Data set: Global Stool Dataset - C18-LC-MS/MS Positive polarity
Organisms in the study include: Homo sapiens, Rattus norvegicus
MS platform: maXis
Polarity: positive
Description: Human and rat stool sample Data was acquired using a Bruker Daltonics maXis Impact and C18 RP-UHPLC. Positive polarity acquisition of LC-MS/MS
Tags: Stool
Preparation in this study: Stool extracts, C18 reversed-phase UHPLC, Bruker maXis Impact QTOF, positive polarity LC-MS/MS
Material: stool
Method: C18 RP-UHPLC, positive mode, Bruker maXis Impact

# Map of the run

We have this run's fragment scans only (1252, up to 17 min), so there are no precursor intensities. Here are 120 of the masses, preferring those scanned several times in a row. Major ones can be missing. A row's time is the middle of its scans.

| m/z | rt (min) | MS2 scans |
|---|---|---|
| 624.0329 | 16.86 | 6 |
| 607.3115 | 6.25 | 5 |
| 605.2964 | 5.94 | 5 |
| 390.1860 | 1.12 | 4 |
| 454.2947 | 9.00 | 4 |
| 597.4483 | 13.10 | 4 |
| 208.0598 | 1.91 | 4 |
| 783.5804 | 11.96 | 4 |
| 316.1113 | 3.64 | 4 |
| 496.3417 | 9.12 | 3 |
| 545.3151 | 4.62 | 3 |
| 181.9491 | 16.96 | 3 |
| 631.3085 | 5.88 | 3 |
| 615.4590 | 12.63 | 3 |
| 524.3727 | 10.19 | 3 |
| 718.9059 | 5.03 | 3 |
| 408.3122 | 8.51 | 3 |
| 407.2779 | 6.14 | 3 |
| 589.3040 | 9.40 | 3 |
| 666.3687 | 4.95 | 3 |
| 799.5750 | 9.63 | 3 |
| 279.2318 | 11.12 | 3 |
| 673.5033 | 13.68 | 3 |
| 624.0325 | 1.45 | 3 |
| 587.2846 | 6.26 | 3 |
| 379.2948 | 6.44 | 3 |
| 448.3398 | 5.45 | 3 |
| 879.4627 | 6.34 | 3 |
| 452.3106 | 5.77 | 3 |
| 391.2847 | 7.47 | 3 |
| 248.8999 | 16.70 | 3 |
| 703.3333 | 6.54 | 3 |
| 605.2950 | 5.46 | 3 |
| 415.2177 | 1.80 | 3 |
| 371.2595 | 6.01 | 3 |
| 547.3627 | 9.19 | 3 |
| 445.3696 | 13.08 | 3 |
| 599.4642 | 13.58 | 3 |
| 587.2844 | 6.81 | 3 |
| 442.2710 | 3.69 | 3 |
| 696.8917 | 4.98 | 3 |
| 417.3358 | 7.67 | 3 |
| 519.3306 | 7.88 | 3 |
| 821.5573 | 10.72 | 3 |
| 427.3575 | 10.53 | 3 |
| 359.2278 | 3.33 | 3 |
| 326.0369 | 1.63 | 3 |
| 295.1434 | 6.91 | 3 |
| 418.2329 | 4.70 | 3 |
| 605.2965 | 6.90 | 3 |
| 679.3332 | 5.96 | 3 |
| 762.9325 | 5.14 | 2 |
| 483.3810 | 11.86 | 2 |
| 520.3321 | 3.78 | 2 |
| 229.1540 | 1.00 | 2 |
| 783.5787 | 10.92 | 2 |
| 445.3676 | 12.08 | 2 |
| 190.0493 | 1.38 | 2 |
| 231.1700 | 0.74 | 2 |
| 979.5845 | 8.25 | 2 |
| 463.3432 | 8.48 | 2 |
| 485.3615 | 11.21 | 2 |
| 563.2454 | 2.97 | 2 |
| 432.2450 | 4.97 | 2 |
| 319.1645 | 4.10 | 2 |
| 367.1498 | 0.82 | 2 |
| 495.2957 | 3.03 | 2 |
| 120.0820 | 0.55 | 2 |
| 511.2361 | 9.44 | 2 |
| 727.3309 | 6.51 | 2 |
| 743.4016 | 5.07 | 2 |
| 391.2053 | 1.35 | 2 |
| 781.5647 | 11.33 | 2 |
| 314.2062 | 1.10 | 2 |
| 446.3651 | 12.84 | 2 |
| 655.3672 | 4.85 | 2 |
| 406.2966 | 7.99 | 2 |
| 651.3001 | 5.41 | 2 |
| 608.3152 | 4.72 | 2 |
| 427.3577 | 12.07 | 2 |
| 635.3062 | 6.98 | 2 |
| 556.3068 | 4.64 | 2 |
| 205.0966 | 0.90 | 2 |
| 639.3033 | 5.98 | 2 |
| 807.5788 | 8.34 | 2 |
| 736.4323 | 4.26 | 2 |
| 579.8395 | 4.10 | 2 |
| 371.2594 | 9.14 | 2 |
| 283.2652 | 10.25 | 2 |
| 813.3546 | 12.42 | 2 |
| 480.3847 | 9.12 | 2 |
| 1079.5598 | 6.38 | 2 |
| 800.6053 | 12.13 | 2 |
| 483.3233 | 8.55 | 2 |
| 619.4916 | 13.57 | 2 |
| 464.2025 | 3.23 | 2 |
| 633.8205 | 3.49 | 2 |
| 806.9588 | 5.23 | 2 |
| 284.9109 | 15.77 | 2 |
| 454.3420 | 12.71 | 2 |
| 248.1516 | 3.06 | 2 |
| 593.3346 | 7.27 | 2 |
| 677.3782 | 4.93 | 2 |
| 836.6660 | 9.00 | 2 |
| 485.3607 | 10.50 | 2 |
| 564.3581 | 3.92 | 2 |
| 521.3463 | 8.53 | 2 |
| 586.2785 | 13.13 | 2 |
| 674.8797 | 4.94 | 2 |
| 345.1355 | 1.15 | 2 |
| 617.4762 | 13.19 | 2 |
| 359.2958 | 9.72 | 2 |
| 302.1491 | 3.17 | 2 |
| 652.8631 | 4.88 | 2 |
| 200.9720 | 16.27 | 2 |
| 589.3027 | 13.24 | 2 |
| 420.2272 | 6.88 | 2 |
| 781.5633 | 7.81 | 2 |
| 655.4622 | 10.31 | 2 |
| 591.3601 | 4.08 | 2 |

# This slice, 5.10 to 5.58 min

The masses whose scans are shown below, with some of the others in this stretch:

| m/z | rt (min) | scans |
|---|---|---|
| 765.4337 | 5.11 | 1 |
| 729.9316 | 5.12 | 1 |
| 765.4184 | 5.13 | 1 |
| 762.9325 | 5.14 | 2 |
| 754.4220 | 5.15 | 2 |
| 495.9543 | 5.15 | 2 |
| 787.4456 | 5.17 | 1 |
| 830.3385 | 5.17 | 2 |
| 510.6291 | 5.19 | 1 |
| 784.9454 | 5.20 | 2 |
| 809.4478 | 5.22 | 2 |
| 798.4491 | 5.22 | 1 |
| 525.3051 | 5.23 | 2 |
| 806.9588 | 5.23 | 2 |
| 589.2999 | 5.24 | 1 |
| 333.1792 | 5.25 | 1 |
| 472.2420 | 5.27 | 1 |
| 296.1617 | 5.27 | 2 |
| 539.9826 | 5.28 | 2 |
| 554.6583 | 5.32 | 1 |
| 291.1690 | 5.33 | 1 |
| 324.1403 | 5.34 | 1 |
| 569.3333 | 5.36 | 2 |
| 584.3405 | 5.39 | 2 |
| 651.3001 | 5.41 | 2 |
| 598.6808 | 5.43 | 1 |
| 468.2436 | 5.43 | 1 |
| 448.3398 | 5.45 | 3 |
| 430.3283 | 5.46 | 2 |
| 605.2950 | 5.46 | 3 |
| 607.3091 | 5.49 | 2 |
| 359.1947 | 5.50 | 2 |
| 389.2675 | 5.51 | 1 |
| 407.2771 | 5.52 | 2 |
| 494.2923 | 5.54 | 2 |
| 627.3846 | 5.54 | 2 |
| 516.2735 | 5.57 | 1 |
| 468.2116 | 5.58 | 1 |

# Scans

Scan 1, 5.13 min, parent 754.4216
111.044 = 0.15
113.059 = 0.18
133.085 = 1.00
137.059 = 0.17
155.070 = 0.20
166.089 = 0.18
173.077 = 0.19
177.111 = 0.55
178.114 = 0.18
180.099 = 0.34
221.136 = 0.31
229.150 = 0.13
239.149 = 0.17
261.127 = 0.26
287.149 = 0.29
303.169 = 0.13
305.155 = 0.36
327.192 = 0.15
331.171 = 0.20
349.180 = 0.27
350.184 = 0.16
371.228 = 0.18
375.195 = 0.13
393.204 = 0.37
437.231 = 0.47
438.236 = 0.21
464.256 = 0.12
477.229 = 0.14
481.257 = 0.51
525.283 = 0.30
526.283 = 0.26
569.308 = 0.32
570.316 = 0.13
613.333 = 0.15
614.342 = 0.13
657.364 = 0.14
Candidate ion formulas, none certain: C39H64NO11S+ 0.19; C42H60NO11+ 0.18. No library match.

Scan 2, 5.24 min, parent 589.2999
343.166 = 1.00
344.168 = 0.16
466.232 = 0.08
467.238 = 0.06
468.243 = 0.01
Likely formula C33H40N4O6 ([M+H]+, ion C33H41N4O6+). Confidence 0.96. Likely class: Tetrapyrroles and derivatives.
Ranked candidates for C33H40N4O6 [M+H]+: C=CC1=C(C)C(CC2=NC(=Cc3[nH]c(CC4NC(=O)C(C)=C4CC)c(C)c3CCC(=O)O)C(CCC(=O)O)=C2C)NC1=O 0.54; not listed 0.46

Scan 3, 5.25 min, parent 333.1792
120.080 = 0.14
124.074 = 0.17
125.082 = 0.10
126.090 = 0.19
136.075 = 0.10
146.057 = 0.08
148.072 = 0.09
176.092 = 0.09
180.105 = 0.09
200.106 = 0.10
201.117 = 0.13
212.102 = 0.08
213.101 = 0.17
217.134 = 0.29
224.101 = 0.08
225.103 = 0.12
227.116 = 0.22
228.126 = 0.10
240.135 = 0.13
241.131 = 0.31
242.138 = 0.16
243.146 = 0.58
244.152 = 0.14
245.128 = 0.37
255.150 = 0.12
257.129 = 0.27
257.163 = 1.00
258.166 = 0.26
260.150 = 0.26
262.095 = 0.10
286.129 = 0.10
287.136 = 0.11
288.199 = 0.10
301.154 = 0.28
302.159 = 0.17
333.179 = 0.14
Likely formula C18H24N2O4 ([M+H]+, ion C18H25N2O4+). A better scan would help confirm this. Confidence 0.72.
Assigned peaks: 120.080 C8H10N+; 124.074 C7H10NO+; 126.090 C7H12NO+; 136.075 C8H10NO+; 176.092 C7H14NO4+; 200.106 C13H14NO+; 213.101 C13H13N2O+; 217.134 C13H17N2O+; 227.116 C14H15N2O+; 241.131 C15H17N2O+ loss of C3H8O3; 242.138 C12H20NO4+ loss of C6H5N; 245.128 C14H17N2O2+ loss of C4H8O2; 255.150 C16H19N2O+ loss of C2H6O3; 257.129 C15H17N2O2+ loss of C3H8O2; 257.163 C16H21N2O+ loss of C2H4O3; 287.136 C16H19N2O3+ loss of C2H6O; 301.154 C17H21N2O3+ loss of CH4O; 333.179 C18H25N2O4+ (precursor)

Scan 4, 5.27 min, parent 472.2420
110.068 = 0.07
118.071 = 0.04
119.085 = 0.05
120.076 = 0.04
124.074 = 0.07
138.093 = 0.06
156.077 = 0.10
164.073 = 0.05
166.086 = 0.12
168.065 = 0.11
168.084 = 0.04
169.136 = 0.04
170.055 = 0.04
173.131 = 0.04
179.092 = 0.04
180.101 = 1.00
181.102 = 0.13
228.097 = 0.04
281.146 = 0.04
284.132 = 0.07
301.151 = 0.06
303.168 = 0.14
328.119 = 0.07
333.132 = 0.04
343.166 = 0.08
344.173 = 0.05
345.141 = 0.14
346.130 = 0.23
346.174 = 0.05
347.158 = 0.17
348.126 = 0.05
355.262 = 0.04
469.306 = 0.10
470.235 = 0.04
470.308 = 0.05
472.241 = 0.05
By mass alone: 138.093 C8H12NO+. Candidate ion formulas, none certain: C19H38NO12+ 0.40. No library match.

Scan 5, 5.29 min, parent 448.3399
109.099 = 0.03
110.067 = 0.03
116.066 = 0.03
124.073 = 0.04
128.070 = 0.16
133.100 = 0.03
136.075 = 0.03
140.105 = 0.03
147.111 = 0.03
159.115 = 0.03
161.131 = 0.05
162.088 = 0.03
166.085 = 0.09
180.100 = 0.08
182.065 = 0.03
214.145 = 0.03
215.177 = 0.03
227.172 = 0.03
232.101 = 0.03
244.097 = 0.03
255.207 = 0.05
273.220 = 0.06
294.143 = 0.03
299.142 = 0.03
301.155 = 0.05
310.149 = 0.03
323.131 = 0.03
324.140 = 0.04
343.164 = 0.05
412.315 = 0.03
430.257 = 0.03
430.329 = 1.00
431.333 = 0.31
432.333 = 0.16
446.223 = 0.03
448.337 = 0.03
Ion formula C27H46NO4+; adduct and structure open. Confidence 0.97. Likely class: Steroids and steroid derivatives. A better scan would help confirm this.
Assigned peaks: 128.070 C6H10NO2+; 161.131 C12H17+; 166.085 C9H12NO2+; 180.100 C10H14NO2+; 273.220 C19H29O+; 430.329 C27H44NO3+ loss of H2O; 448.337 C27H46NO4+ (precursor)

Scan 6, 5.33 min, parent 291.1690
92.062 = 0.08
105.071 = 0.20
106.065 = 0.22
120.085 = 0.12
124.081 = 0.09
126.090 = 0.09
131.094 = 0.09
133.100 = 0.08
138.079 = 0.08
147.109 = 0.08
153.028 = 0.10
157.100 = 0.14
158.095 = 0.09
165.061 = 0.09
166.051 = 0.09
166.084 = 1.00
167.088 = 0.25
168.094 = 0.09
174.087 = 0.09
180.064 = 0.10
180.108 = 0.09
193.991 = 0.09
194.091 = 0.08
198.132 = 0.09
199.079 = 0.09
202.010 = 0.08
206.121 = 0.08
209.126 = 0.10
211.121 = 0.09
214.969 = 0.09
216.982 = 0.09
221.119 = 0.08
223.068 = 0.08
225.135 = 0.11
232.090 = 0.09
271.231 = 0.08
Likely formula C16H22N2O3 ([M+H]+, ion C16H23N2O3+). A better scan would help confirm this. Confidence 0.75.
Assigned peaks: 105.071 C8H9+; 106.065 C7H8N+; 126.090 C7H12NO+; 133.100 C10H13+; 153.028 C6H5N2O3+; 157.100 C12H13+; 158.095 C11H12N+; 166.051 C8H8NO3+; 166.084 C9H12NO2+; 180.064 C9H10NO3+; 209.126 C11H17N2O2+ loss of C5H6O; 211.121 C14H15N2+; 221.119 C13H17O3+ loss of C3H6N2

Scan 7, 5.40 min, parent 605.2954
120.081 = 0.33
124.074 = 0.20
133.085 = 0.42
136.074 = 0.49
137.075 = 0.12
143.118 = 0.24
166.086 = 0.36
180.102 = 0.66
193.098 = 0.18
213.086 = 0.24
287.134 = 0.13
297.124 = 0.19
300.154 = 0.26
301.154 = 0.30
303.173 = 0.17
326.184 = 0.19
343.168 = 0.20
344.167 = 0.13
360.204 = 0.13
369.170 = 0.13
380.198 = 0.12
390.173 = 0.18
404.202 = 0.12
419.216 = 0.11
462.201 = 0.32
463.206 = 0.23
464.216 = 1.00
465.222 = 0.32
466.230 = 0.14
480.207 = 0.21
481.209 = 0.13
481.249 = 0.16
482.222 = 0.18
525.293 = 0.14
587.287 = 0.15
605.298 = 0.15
Best ion formula, uncertain: C33H41N4O7+. A better scan would help confirm this. Confidence 0.73.
Assigned peaks: 120.081 C8H10N+; 143.118 C7H15N2O+; 166.086 C9H12NO2+; 180.102 C10H14NO2+; 193.098 C10H13N2O2+; 213.086 C9H13N2O4+; 287.134 C11H19N4O5+; 300.154 C13H22N3O5+; 326.184 C19H24N3O2+; 390.173 C24H24NO4+; 404.202 C22H30NO6+; 419.216 C22H31N2O6+; 466.230 C26H32N3O5+; 482.222 C26H32N3O6+; 587.287 C33H39N4O6+ loss of H2O; 605.298 C33H41N4O7+ (precursor)

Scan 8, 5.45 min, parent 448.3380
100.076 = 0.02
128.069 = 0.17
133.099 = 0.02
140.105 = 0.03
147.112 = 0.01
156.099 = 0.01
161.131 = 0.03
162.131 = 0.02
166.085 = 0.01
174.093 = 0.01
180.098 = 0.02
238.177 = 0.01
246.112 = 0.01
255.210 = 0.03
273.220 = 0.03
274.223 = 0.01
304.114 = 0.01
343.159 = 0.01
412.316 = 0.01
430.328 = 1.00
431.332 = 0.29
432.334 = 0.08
Ion formula C27H46NO4+; adduct and structure open. Confidence 1.00. Likely class: Steroids and steroid derivatives.
Assigned peaks: 128.069 C6H10NO2+; 430.328 C27H44NO3+ loss of H2O

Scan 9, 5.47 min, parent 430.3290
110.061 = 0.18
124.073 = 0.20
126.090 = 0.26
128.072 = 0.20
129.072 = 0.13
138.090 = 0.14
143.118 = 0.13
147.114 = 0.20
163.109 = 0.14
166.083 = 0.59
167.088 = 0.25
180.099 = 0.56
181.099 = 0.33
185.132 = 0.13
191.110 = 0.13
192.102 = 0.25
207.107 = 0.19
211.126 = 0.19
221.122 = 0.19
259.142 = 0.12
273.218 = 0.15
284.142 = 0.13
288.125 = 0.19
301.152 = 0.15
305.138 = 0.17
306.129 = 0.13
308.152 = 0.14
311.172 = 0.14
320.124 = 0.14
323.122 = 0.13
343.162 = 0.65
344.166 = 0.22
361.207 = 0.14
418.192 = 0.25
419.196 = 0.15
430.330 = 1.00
Best ion formula, uncertain: C27H44NO3+. A better scan would help confirm this. Much of the strong signal is not assigned to this ion.

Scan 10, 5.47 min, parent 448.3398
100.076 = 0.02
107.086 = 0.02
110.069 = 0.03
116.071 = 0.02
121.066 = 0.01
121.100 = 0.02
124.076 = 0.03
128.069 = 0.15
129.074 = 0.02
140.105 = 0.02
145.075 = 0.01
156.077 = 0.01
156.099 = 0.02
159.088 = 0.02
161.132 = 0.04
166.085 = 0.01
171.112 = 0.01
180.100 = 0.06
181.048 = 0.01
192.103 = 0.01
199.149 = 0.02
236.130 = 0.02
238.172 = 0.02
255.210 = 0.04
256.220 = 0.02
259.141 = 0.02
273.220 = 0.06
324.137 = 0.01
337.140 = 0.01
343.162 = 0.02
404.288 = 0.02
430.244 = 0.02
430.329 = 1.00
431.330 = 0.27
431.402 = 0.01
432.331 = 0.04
Ion formula C27H46NO4+; adduct and structure open. Confidence 1.00. Likely class: Steroids and steroid derivatives.
Assigned peaks: 128.069 C6H10NO2+; 161.132 C12H17+; 180.100 C10H14NO2+; 273.220 C19H29O+; 430.329 C27H44NO3+ loss of H2O

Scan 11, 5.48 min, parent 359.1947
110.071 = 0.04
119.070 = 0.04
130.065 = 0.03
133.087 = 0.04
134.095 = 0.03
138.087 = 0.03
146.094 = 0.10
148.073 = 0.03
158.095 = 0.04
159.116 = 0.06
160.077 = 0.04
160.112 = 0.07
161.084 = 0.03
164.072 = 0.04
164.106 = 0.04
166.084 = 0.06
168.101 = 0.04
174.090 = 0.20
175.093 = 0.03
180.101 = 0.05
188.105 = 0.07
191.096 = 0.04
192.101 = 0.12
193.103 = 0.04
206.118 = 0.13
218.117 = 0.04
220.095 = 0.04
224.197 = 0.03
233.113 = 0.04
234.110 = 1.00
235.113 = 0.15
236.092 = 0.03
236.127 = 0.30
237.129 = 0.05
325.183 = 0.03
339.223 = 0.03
Best ion formula, uncertain: C20H27N2O4+. A better scan would help confirm this. Confidence 0.84.
Assigned peaks: 159.116 C12H15+; 160.112 C11H14N+; 166.084 C9H12NO2+; 174.090 C11H12NO+; 180.101 C10H14NO2+; 188.105 C12H14NO+; 192.101 C11H14NO2+; 206.118 C12H16NO2+; 220.095 C12H14NO3+; 234.110 C13H16NO3+; 236.127 C13H18NO3+

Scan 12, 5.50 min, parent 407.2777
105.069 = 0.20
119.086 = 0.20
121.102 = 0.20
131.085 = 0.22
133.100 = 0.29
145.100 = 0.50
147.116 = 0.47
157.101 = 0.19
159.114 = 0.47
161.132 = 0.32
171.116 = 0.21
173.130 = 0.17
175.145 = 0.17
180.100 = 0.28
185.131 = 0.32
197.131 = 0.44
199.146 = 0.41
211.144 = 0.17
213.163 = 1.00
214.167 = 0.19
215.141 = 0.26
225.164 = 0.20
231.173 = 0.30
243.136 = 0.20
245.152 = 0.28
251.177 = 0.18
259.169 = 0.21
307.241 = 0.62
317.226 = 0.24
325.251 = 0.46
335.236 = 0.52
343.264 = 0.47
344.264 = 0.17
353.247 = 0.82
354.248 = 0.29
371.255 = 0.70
3-alpha-7-beta-12-keto, C24H38O5, [M+H]+, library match (level 2). SMILES CC(CCC(=O)O)C1CCC2C3C(O)CC4CC(O)CCC4(C)C3CC(=O)C12C. Compound class: Steroids and steroid derivatives.
Assigned peaks: 105.069 C8H9+; 119.086 C9H11+; 121.102 C9H13+; 131.085 C10H11+; 133.100 C10H13+; 145.100 C11H13+; 147.116 C11H15+; 157.101 C12H13+; 161.132 C12H17+; 171.116 C13H15+; 173.130 C13H17+; 185.131 C14H17+; 197.131 C15H17+; 199.146 C15H19+; 213.163 C16H21+; 215.141 C15H19O+; 231.173 C16H23O+; 245.152 C16H21O2+; 307.241 C23H31+; 317.226 C24H29+; 325.251 C23H33O+; 335.236 C24H31O+; 343.264 C23H35O2+ loss of CH2O2 + H2O; 353.247 C24H33O2+ loss of 3 H2O; 371.255 C24H35O3+ loss of 2 H2O

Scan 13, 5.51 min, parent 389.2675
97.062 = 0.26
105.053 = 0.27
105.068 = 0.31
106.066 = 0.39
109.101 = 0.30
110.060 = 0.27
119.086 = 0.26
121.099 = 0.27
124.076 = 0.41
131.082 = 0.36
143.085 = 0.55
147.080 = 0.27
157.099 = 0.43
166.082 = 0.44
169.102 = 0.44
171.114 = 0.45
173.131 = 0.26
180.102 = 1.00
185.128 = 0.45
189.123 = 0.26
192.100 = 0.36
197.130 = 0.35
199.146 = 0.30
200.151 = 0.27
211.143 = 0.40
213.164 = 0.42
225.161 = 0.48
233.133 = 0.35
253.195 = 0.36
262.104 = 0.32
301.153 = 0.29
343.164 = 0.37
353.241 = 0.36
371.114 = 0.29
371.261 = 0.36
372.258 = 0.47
Ion formula C24H37O4+; adduct and structure open. A better scan would help confirm this. Much of the strong signal is not assigned to this ion.

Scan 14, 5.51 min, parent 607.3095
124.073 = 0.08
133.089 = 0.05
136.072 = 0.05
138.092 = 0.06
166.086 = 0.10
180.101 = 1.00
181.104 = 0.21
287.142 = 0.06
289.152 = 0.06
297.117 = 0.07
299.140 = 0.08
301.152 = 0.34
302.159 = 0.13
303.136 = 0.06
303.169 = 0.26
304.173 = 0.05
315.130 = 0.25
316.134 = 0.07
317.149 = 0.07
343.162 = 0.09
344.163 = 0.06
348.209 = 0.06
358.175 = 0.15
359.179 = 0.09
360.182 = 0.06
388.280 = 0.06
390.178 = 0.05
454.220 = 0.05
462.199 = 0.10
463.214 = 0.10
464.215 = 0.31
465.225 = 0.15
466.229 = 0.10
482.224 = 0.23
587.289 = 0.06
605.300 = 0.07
Likely formula C33H42N4O7 ([M+H]+, ion C33H43N4O7+). Confidence 0.83. Likely class: Tetrapyrroles and derivatives. A better scan would help confirm this.
Assigned peaks: 136.072 C3H10N3O3+; 138.092 C8H12NO+; 166.086 C9H12NO2+; 180.101 C10H14NO2+; 287.142 C21H19O+; 297.117 C12H17N4O5+; 302.159 C14H24NO6+; 317.149 C17H21N2O4+; 358.175 C19H24N3O4+; 360.182 C20H26NO5+; 390.178 C23H24N3O3+; 454.220 C26H32NO6+; 462.199 C26H28N3O5+; 464.215 C26H30N3O5+; 465.225 C28H33O6+; 466.229 C26H32N3O5+; 482.224 C26H32N3O6+

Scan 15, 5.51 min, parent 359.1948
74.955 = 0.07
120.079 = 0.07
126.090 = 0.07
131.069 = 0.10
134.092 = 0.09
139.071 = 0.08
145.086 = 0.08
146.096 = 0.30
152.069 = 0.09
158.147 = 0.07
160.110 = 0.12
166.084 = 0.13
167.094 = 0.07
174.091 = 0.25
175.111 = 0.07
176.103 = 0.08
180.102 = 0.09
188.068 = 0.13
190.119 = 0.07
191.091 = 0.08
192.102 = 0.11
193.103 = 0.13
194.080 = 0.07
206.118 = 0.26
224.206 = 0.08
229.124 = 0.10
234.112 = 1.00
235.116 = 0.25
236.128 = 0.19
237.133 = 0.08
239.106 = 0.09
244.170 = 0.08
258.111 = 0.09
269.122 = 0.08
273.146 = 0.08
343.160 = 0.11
Best ion formula, uncertain: C20H27N2O4+. A better scan would help confirm this. Confidence 0.64.
Assigned peaks: 126.090 C7H12NO+; 131.069 C6H11O3+; 139.071 C3H11N2O4+; 145.086 C7H13O3+; 146.096 C10H12N+; 152.069 C8H10NO2+; 166.084 C9H12NO2+; 174.091 C11H12NO+; 175.111 C12H15O+; 180.102 C10H14NO2+; 192.102 C11H14NO2+; 193.103 C15H13+; 194.080 C10H12NO3+; 206.118 C12H16NO2+; 229.124 C15H17O2+; 234.112 C13H16NO3+; 236.128 C13H18NO3+; 239.106 C16H15O2+; 244.170 C16H22NO+; 258.111 C15H16NO3+; 273.146 C17H21O3+ loss of C3H6N2O

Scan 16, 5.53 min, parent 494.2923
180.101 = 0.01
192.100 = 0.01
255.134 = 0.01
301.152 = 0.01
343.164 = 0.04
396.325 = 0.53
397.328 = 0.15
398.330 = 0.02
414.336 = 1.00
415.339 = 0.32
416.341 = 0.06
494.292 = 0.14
Likely formula C27H43NO5S ([M+H]+, ion C27H44NO5S+). A better scan would help confirm this. Confidence 0.76.
Assigned peaks: 396.325 C27H42NO+ loss of H2O4S; 414.336 C27H44NO2+ loss of SO3; 494.292 C27H44NO5S+ (precursor)

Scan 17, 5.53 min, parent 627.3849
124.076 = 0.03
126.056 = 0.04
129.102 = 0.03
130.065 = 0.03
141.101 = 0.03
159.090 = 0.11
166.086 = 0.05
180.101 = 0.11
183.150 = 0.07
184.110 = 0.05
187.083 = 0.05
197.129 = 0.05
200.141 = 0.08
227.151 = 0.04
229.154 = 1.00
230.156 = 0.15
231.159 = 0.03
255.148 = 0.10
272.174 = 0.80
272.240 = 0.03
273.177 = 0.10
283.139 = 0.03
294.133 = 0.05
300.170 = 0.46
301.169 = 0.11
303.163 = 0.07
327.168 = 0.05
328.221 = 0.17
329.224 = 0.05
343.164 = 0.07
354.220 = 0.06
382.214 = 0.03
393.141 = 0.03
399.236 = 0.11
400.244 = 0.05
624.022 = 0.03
Likely formula C33H50N6O6 ([M+H]+, ion C33H51N6O6+). Confidence 0.94. Likely class: Polypeptides.
Assigned peaks: 159.090 C10H11N2+; 166.086 C9H12NO2+; 180.101 C10H14NO2+; 183.150 C10H19N2O+; 184.110 C13H14N+; 187.083 C6H11N4O3+; 197.129 C10H17N2O2+; 229.154 C11H21N2O3+; 301.169 C21H21N2+; 354.220 C21H28N3O2+

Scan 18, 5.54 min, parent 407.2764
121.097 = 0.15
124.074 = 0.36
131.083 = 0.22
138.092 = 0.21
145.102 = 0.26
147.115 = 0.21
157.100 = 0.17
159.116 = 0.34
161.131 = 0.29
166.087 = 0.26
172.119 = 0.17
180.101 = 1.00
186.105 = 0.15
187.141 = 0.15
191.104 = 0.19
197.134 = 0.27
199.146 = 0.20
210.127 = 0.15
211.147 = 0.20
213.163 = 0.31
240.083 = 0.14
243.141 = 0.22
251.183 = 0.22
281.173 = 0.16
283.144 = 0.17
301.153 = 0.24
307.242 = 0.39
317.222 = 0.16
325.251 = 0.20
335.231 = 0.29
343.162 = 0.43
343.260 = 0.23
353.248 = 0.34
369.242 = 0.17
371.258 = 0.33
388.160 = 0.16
Best ion formula, uncertain: C24H39O5+. A better scan would help confirm this. Confidence 0.87.
Assigned peaks: 145.102 C11H13+; 157.100 C12H13+; 159.116 C12H15+; 161.131 C12H17+; 191.104 C12H15O2+; 197.134 C15H17+; 199.146 C15H19+; 211.147 C16H19+; 213.163 C16H21+; 251.183 C12H27O5+; 281.173 C16H25O4+; 307.242 C23H31+; 317.222 C24H29+; 325.251 C23H33O+; 343.260 C23H35O2+ loss of CH2O2 + H2O; 353.248 C24H33O2+ loss of 3 H2O; 371.258 C24H35O3+ loss of 2 H2O

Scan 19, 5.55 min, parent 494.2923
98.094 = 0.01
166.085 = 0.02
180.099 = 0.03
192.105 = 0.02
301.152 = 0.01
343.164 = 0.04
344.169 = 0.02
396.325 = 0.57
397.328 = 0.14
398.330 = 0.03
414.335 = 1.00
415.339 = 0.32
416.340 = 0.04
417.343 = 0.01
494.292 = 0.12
Likely formula C27H43NO5S ([M+H]+, ion C27H44NO5S+). A better scan would help confirm this. Confidence 0.76.
Assigned peaks: 396.325 C27H42NO+ loss of H2O4S; 414.335 C27H44NO2+ loss of SO3; 494.292 C27H44NO5S+ (precursor)

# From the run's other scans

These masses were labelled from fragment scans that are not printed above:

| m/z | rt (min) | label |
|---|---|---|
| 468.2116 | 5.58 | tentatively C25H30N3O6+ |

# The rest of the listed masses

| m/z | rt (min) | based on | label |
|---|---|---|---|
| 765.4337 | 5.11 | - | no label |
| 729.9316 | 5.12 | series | probably a PEG-type polymer or detergent, in a series 44.026 Da apart in neutral mass |
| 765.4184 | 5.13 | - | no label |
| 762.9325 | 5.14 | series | probably a PEG-type polymer or detergent, in a series 44.026 Da apart in neutral mass |
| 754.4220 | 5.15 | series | probably a PEG-type polymer or detergent, in a series 44.026 Da apart in neutral mass |
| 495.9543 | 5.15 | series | probably a PEG-type polymer or detergent, in a series 44.026 Da apart in neutral mass |
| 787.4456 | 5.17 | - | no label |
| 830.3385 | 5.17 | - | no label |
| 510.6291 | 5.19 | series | probably a PEG-type polymer or detergent, in a series 44.026 Da apart in neutral mass |
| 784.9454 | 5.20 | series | probably a PEG-type polymer or detergent, in a series 44.026 Da apart in neutral mass |
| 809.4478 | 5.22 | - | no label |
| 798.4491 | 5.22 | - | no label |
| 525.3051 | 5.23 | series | probably a PEG-type polymer or detergent, in a series 44.026 Da apart in neutral mass |
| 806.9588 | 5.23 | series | probably a PEG-type polymer or detergent, in a series 44.026 Da apart in neutral mass |
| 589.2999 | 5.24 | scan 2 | probably C33H40N4O6 [M+H]+ |
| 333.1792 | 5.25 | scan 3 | probably C18H24N2O4 [M+H]+ |
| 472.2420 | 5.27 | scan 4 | no label |
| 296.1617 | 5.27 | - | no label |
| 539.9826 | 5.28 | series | probably a PEG-type polymer or detergent, in a series 44.026 Da apart in neutral mass |
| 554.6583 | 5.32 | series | probably a PEG-type polymer or detergent, in a series 44.026 Da apart in neutral mass |
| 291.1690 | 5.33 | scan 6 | probably C16H22N2O3 [M+H]+ |
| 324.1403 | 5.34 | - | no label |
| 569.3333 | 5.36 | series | probably a PEG-type polymer or detergent, in a series 44.026 Da apart in neutral mass |
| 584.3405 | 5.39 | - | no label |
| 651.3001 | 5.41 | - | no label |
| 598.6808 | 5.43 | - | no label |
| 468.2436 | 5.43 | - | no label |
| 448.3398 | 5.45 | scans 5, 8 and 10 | probably C27H46NO4+ |
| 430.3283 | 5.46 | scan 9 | tentatively C27H44NO3+ (the spectrum may be mixed) |
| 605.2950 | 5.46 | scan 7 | tentatively C33H41N4O7+ |
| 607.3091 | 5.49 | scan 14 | probably C33H42N4O7 [M+H]+ |
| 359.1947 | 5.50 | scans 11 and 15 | tentatively C20H27N2O4+ |
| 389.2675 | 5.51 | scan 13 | probably C24H37O4+ (the spectrum may be mixed) |
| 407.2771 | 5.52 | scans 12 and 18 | putatively 3-alpha-7-beta-12-keto, C24H38O5 [M+H]+ |
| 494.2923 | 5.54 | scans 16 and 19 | probably C27H43NO5S [M+H]+ |
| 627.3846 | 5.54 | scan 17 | probably C33H50N6O6 [M+H]+ |
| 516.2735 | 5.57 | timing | probably [M+Na]+ of the molecule that gives 494.2923 (C27H43NO5S) |

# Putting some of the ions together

- At 5.54 min, 2 masses probably come from one molecule, C27H43NO5S: 494.2923 [M+H]+ and 516.2735 [M+Na]+.